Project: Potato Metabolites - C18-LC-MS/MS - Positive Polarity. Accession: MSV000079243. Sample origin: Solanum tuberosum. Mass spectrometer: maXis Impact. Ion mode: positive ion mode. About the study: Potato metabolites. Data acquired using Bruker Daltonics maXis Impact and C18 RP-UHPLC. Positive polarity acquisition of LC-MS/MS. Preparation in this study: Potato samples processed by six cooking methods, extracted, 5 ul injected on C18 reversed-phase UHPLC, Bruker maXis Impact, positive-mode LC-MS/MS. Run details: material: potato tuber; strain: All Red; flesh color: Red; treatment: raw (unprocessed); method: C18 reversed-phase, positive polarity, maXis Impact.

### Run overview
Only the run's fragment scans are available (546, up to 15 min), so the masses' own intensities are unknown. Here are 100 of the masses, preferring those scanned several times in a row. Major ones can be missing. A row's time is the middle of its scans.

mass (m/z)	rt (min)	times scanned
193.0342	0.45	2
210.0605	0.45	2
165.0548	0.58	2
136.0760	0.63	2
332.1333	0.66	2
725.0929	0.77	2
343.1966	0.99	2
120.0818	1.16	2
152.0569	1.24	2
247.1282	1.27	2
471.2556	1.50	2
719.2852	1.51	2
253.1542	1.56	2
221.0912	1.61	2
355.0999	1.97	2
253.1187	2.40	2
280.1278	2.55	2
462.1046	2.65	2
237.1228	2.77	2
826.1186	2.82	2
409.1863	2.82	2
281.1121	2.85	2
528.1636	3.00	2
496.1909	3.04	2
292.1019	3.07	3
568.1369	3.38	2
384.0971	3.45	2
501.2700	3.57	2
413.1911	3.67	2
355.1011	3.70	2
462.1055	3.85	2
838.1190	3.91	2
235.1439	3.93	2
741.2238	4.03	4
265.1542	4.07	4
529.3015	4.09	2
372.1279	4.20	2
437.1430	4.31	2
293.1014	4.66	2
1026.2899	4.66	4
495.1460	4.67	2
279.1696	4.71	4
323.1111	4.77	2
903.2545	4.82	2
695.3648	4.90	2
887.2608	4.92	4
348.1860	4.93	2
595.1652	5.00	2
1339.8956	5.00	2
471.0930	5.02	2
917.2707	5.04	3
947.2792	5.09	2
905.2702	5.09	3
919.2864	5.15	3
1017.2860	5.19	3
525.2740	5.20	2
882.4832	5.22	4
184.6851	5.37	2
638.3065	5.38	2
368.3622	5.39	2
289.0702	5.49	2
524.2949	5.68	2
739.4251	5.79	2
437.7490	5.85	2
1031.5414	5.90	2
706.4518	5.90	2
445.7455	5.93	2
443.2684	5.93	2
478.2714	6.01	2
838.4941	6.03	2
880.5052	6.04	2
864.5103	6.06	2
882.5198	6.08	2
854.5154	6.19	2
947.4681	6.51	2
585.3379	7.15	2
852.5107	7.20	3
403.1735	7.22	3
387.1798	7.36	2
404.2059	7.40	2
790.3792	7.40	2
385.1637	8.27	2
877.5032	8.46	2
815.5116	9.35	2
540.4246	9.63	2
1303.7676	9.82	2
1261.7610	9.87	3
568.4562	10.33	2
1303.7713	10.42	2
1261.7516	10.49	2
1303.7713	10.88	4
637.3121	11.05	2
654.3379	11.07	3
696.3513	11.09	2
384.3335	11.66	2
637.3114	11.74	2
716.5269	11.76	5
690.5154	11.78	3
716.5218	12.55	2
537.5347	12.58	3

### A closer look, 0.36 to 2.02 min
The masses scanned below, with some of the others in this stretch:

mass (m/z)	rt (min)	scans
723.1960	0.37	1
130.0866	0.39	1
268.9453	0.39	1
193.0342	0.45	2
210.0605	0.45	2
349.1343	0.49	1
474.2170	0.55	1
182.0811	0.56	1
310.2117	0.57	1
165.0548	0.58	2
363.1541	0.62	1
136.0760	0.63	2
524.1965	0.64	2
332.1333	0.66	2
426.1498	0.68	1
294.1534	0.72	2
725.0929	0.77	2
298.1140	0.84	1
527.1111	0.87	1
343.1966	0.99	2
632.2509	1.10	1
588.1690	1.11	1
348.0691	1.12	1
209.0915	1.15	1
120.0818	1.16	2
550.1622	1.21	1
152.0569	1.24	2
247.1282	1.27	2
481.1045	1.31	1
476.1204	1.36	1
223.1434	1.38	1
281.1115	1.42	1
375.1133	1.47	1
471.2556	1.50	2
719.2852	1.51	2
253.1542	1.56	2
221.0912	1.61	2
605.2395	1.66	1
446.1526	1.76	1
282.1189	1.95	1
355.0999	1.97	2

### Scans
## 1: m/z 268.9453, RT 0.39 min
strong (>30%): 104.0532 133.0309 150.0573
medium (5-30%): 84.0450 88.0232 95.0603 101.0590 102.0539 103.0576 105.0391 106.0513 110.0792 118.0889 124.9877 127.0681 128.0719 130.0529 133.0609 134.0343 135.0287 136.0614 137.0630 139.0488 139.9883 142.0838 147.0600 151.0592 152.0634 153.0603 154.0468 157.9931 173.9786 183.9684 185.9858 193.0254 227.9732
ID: Not annotated.

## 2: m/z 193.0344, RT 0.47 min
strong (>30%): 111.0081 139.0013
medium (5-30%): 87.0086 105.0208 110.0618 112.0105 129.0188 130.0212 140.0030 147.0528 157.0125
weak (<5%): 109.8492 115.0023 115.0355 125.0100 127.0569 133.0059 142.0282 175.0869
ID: Likely Citric acid, O=C(O)CC(O)(CC(=O)O)C(=O)O (C6H8O7, [M+H]+). Confidence 0.81. Class: Carboxylic acids and derivatives. This scan alone may not settle the call.
Annotated peaks: 111.0081: C5H3O3+ | 115.0023: C4H3O4+ (C2H6O3 lost) | 129.0188: C5H5O4+ (CH2O2 + H2O lost) | 157.0125: C6H5O5+ (2 H2O lost)
Possible structures for C6H8O7 [M+H]+ (probability): Citric acid, O=C(O)CC(O)(CC(=O)O)C(=O)O (81%) | not listed (19%)

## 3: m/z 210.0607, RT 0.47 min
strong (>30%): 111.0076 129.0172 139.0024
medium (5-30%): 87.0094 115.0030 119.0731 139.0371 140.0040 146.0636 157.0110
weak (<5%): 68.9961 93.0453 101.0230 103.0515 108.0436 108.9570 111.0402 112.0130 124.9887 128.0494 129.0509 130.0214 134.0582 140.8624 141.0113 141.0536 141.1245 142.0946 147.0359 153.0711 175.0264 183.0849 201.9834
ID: Appears at about the same time as scan 2, and the two masses fit one molecule, C6H8O7, as [M+H]+ there and [M+NH4]+ here. Likely Citric acid, O=C(O)CC(O)(CC(=O)O)C(=O)O (C6H8O7, [M+NH4]+). Confidence 0.78. Class: Carboxylic acids and derivatives.
Annotated peaks: 111.0076: C5H3O3+ | 115.0030: C4H3O4+ | 129.0172: C5H5O4+
Possible structures for C6H8O7 [M+NH4]+ (probability): Citric acid, O=C(O)CC(O)(CC(=O)O)C(=O)O (78%) | not listed (22%)

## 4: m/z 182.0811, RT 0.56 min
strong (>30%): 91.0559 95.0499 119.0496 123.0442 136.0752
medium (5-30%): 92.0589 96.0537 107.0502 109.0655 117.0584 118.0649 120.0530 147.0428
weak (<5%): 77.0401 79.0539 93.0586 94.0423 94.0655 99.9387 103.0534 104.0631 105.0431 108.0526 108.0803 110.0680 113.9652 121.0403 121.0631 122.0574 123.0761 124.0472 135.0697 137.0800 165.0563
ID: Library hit: Tyrosine; C9H11NO3; [M+H]+; NC(Cc1ccc(O)cc1)C(=O)O. Isomers are not excluded. Class: Carboxylic acids and derivatives.
Annotated peaks: 95.0499: C6H7O+ from *c1ccc(O)cc1 | 103.0534: C8H7+ (CH5NO3 lost) | 109.0655: C7H9O+ from *Cc1ccc(O)cc1 | 118.0649: C8H8N+ (CH2O2 + H2O lost) | 119.0496: C8H7O+ (CH5NO2 lost) | 123.0442: C7H7O2+ (C2H5NO lost) | 136.0752: C8H10NO+ tyrosine immonium | 147.0428: C9H7O2+ (H2O + NH3 lost)

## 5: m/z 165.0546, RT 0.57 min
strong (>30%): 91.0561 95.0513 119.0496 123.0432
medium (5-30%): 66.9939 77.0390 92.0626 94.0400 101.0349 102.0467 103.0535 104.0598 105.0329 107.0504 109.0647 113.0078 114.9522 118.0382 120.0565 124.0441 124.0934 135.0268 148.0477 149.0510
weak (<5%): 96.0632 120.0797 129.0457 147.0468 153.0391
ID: Comes out with scan 4, and together they fit one molecule, C9H11NO3, as [M+H]+ there and [M+H-NH3]+ here. The ion is then C9H9O3+.
Annotated peaks: 77.0390: C6H5+ (C3H4O3 lost) | 92.0626: C7H8+• | 103.0535: C8H7+ (CH2O3 lost) | 105.0329: C7H5O+ (C2H4O2 lost) | 109.0647: C7H9O+ (C2O2 lost) | 119.0496: C8H7O+ (CH2O2 lost) | 120.0565: C8H8O+• | 123.0432: C7H7O2+ (C2H2O lost)

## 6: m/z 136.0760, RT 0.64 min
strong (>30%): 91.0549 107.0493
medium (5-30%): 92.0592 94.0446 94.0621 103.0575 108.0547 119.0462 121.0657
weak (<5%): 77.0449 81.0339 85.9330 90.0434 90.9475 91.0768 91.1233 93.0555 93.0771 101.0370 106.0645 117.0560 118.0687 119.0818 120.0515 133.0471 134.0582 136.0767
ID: Ion formula C8H10NO+; adduct and structure open. This scan alone may not settle the call. Confidence 0.98.
Annotated peaks: 81.0339: C5H5O+ (C3H5N lost) | 91.0549: C7H7+ (CH3NO lost) | 107.0493: C7H7O+ (CH3N lost) | 136.0767: precursor

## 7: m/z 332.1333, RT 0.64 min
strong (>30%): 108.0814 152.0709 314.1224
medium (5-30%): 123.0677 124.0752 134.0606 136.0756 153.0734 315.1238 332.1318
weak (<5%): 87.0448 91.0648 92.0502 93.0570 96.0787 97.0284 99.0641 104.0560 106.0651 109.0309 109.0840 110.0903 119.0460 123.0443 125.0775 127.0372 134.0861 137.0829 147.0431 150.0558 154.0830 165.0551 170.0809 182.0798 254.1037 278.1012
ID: [M+H]+ of C14H21NO8; a weak lead is Pyridoxine + O-Hex, Cc1ncc(COC2OC(CO)C(O)C(O)C2O)c(CO)c1O or something close to it. Confidence 0.67. Class: Pyridines and derivatives.
Annotated peaks: 108.0814: C7H10N+ | 123.0443: C7H7O2+ | 124.0752: C7H10NO+ | 134.0606: C8H8NO+ (C6H14O7 lost) | 136.0756: C8H10NO+ (C6H12O7 lost) | 152.0709: C8H10NO2+ (C6H12O6 lost) | 165.0551: C9H9O3+ (C5H13NO5 lost) | 170.0809: C8H12NO3+ (C6H10O5 lost) | 182.0798: C9H12NO3+ (C5H10O5 lost) | 314.1224: C14H20NO7+ (H2O lost) | 332.1318: precursor
Possible structures for C14H21NO8 [M+H]+ (probability): Pyridoxine + O-Hex, Cc1ncc(COC2OC(CO)C(O)C(O)C2O)c(CO)c1O (24%) | Cc1ncc(COCC2OC(O)C(O)C(O)C2O)c(CO)c1O (6%) | Cc1ncc(COC2(CO)OC(CO)C(O)C2O)c(CO)c1O (4%) | not listed (66%)

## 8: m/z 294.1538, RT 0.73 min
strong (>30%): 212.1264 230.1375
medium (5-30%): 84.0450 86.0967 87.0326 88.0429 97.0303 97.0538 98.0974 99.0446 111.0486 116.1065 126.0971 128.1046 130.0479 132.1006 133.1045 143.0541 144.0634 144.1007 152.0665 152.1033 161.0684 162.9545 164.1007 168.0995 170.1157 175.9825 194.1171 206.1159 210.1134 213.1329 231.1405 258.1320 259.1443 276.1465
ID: Likely formula C12H23NO7 ([M+H]+, ion C12H24NO7+). Confidence 0.78.
Annotated peaks: 84.0450: C4H6NO+ | 86.0967: C5H12N+ | 99.0446: C5H7O2+ (C7H17NO5 lost) | 116.1065: C6H14NO+ (C6H10O6 lost) | 144.1007: C7H14NO2+ (C5H10O5 lost) | 194.1171: C11H16NO2+ | 212.1264: C11H18NO3+ | 230.1375: C11H20NO4+ (CH2O2 + H2O lost) | 258.1320: C12H20NO5+ (2 H2O lost)

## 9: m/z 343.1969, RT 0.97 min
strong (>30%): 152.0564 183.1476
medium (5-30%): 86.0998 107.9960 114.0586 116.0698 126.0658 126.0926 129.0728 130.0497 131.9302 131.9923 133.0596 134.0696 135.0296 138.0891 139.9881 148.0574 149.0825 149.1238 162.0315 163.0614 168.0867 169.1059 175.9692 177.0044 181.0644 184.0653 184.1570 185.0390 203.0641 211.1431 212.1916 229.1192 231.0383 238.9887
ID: Low-mass fragments fit 130.0497 C5H8NO3+, 126.0658 C5H8N3O+, 116.0698 C5H10NO2+.

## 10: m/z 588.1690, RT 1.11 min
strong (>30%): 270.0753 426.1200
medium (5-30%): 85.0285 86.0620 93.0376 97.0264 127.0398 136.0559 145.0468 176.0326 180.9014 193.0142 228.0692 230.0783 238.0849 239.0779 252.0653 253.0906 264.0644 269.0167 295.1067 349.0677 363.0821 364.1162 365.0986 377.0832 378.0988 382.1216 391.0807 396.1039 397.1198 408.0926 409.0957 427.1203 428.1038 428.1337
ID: Neutral losses: C12H20O10 to 264.0644. Low-mass fragments fit 85.0285 C4H5O2+.

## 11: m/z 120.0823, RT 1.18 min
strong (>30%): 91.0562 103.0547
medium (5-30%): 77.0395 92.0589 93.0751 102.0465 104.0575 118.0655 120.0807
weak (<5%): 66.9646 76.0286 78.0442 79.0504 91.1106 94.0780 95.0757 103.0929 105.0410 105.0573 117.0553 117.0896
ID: Neutral losses: NH3 to 103.0547. Low-mass fragments fit 118.0655 C8H8N+, 103.0547 C8H7+.

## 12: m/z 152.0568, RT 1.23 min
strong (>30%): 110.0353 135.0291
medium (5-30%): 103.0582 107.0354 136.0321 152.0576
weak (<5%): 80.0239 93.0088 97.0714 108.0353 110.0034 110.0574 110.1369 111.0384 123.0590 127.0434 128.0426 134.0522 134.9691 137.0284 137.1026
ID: Ion formula C5H6N5O+; adduct and structure open. Confidence 0.95. Class: Imidazopyrimidines. This scan alone may not settle the call.
Annotated peaks: 107.0354: C4H3N4+ (CH3NO lost) | 110.0353: C4H4N3O+ (CH2N2 lost) | 135.0291: C5H3N4O+ (NH3 lost) | 152.0576: precursor

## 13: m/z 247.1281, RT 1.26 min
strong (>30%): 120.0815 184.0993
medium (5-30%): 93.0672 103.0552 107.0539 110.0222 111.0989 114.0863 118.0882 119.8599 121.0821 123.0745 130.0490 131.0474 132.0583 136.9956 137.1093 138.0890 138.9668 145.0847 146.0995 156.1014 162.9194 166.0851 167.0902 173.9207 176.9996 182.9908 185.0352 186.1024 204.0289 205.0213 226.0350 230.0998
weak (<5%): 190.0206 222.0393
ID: Best ion formula, uncertain: C10H19N2O5+. Confidence 0.70. Class: Carboxylic acids and derivatives. This scan alone may not settle the call.
Annotated peaks: 120.0815: C8H10N+ | 130.0490: C5H8NO3+ (C5H11NO2 lost) | 145.0847: C7H13O3+ (C3H6N2O2 lost) | 156.1014: C8H14NO2+ (C2H5NO3 lost) | 166.0851: C9H12NO2+
Possible structures for C10H18N2O5 [M+H]+ (probability): 2-amino-5-[[(1S)-1-carboxybutyl]amino]-5-oxopentanoic acid, CCCC(NC(=O)CCC(N)C(=O)O)C(=O)O (10%) | gamma-glutamylvaline, CC(C)C(NC(=O)CCC(N)C(=O)O)C(=O)O (8%) | 2,6-diamino-7-methyl-5-oxononanedioic acid, CC(CC(=O)O)C(N)C(=O)CCC(N)C(=O)O (3%) | not listed (79%)

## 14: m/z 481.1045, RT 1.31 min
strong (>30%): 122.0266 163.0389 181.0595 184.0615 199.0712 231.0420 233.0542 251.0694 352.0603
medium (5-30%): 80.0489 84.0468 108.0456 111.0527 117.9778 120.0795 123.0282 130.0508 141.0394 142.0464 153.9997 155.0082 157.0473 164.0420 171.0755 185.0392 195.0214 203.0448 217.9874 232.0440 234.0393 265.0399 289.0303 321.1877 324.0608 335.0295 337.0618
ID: Neutral losses: C5H7NO3 to 352.0603. Low-mass fragments fit 171.0755 C7H11N2O3+, 80.0489 C5H6N+.

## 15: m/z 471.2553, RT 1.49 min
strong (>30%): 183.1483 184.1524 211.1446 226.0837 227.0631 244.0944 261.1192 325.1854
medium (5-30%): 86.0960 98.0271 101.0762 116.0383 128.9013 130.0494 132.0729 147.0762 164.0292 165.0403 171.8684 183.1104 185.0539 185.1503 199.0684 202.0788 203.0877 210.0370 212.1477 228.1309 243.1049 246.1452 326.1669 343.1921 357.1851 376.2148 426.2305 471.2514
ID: Low-mass fragments fit 147.0762 C5H11N2O3+, 130.0494 C5H8NO3+, 86.0960 C5H12N+.

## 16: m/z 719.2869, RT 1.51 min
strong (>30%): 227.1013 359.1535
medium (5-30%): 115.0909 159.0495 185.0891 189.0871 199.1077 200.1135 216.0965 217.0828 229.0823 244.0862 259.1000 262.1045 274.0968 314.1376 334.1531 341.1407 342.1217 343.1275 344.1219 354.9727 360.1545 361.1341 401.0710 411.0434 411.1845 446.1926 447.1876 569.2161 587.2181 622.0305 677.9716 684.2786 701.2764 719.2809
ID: No annotation.

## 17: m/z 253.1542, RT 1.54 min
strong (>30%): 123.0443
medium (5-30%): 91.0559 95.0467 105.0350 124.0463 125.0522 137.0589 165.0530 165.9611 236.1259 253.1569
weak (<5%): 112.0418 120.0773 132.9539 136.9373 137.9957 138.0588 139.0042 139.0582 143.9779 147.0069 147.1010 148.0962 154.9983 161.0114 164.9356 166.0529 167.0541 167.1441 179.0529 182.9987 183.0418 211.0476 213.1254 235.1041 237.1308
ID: Likely formula C13H20N2O3 ([M+H]+, ion C13H21N2O3+). This scan alone may not settle the call. Confidence 0.72.
Annotated peaks: 123.0443: C7H7O2+ (C6H14N2O lost) | 137.0589: C8H9O2+ (C5H12N2O lost) | 147.1010: C7H15O3+ (C6H6N2 lost) | 148.0962: C6H14NO3+ (C7H7N lost) | 253.1569: precursor

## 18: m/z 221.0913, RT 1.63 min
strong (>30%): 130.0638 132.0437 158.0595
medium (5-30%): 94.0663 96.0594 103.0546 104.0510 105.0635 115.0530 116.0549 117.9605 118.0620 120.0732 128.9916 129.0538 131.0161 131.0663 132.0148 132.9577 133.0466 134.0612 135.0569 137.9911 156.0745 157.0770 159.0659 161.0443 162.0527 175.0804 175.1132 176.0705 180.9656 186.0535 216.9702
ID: Likely formula C11H12N2O3 ([M+H]+, ion C11H13N2O3+).

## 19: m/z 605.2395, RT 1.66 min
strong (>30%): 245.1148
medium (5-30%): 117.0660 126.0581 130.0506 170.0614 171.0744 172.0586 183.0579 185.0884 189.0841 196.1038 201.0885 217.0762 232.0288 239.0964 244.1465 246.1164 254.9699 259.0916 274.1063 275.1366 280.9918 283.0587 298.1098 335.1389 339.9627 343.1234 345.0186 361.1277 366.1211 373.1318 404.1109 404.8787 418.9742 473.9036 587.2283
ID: Neutral losses: H2O to 587.2283. Low-mass fragments fit 130.0506 C5H8NO3+.

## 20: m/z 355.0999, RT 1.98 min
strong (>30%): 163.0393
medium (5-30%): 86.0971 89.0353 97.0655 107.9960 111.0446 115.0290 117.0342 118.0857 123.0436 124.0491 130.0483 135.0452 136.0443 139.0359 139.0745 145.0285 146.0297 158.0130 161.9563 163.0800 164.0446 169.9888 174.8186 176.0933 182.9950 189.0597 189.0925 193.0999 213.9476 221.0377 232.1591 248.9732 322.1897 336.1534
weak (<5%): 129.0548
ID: Best ion formula, uncertain: C16H19O9+. Confidence 0.84. Class: Cinnamic acids and derivatives.
Annotated peaks: 97.0655: C6H9O+ | 111.0446: C6H7O2+ | 117.0342: C8H5O+ | 123.0436: C7H7O2+ | 129.0548: C6H9O3+ | 139.0745: C8H11O2+ | 145.0285: C9H5O2+ | 163.0393: C9H7O3+ (C7H12O6 lost)

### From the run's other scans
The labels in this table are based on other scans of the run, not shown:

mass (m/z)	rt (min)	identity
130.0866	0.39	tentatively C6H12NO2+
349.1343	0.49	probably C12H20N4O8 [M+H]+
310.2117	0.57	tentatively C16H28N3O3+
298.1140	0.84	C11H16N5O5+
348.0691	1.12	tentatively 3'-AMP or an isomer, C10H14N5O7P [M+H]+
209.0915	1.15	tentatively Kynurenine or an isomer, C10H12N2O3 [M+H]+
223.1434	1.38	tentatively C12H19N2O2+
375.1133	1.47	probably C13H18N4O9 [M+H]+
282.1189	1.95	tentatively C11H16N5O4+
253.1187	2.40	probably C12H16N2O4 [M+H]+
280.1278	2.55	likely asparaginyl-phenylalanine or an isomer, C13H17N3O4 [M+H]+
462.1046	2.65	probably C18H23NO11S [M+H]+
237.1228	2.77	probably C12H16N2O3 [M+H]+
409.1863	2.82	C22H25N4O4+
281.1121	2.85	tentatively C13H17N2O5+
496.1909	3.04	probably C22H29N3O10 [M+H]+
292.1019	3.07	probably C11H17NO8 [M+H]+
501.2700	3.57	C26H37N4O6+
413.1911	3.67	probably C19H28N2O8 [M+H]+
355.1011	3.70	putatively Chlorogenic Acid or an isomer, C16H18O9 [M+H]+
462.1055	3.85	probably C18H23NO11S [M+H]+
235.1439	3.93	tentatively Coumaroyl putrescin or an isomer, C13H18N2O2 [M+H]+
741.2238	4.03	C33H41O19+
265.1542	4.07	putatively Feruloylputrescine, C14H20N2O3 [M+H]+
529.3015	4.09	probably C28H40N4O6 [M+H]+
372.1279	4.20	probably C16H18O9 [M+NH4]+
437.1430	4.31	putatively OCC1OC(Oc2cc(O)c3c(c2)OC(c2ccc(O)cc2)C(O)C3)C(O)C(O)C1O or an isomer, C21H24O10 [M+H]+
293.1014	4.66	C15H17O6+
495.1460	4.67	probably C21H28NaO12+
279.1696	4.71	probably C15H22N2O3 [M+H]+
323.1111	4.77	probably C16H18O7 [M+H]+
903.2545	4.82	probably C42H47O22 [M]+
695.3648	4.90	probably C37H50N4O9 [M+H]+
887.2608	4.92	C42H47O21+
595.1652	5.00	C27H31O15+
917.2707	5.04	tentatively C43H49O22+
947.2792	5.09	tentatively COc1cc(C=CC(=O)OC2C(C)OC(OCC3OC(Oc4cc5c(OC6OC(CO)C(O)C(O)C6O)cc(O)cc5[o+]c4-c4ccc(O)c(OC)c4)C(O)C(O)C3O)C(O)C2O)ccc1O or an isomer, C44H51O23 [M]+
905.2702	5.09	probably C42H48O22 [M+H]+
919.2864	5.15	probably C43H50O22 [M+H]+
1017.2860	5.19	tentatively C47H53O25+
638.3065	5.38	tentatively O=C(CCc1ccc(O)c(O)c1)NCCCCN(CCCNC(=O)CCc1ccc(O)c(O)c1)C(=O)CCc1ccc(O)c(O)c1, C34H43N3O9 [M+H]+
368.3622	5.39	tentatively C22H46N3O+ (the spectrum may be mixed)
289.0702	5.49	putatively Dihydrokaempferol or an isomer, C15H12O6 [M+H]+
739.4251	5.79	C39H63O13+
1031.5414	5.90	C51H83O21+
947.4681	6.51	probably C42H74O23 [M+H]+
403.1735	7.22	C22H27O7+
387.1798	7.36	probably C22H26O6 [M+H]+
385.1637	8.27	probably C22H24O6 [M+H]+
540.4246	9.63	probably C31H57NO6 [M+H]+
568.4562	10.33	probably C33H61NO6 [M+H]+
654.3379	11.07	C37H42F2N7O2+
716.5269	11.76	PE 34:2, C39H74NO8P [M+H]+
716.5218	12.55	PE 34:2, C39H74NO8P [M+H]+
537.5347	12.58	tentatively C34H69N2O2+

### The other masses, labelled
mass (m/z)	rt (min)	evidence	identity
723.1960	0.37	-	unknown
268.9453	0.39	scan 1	unknown
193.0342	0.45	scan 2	likely Citric acid, C6H8O7 [M+H]+
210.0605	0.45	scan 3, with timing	probably [M+NH4]+ of the molecule that gives 193.0342 (likely Citric acid)
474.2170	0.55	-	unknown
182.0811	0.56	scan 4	putatively Tyrosine, C9H11NO3 [M+H]+
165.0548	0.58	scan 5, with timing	probably [M+H-NH3]+ of the molecule that gives 182.0811 (putatively Tyrosine)
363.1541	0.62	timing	probably [2M+H]+ of the molecule that gives 182.0811 (putatively Tyrosine)
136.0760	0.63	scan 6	probably C8H10NO+
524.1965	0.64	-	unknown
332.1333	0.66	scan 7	tentatively Pyridoxine + O-Hex or an isomer, C14H21NO8 [M+H]+
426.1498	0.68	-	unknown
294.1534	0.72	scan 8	probably C12H23NO7 [M+H]+
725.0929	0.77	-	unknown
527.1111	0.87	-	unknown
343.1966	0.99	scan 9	unknown
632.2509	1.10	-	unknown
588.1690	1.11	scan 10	unknown
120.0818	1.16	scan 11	unknown
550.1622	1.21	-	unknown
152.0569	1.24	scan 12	probably C5H6N5O+
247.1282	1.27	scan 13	tentatively C10H19N2O5+
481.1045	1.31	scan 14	unknown
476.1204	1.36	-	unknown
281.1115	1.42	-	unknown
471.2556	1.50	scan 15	unknown
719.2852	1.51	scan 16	unknown
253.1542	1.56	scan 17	probably C13H20N2O3 [M+H]+
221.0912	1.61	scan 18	probably C11H12N2O3 [M+H]+
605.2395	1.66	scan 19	unknown
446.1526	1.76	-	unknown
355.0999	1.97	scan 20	tentatively C16H19O9+
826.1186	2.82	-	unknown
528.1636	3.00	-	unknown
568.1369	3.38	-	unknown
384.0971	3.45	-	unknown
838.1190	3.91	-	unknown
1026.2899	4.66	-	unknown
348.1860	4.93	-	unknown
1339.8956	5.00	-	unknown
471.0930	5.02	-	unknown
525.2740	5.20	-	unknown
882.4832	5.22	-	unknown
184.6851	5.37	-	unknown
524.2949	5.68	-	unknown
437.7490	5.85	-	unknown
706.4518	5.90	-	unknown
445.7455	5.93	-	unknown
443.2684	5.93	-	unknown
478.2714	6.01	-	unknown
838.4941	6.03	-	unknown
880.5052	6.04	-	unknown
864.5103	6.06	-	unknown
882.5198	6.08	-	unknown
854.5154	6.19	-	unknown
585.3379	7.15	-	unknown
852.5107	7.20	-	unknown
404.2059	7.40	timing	probably [M+NH4]+ of the molecule that gives 387.1798 (C22H26O6)
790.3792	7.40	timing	probably [2M+NH4]+ of the molecule that gives 387.1798 (C22H26O6)
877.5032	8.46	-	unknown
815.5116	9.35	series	likely a PEG-type polymer or detergent, in a series with steps of C2H4O
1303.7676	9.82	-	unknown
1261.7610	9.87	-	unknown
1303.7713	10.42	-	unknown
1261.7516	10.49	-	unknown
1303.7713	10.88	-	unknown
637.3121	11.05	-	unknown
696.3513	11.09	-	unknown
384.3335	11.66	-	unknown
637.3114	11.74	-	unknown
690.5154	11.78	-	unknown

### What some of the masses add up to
- At 0.45 min, 2 masses probably come from one molecule, likely Citric acid (C6H8O7): 193.0342 [M+H]+ and 210.0605 [M+NH4]+.
- At 0.56 min, 3 masses probably come from one molecule, putatively Tyrosine (C9H11NO3): 182.0811 [M+H]+, 363.1541 [2M+H]+ and 165.0548 [M+H-NH3]+.
- At 7.36 min, 3 masses probably come from one molecule, C22H26O6: 387.1798 [M+H]+, 404.2059 [M+NH4]+ and 790.3792 [2M+NH4]+.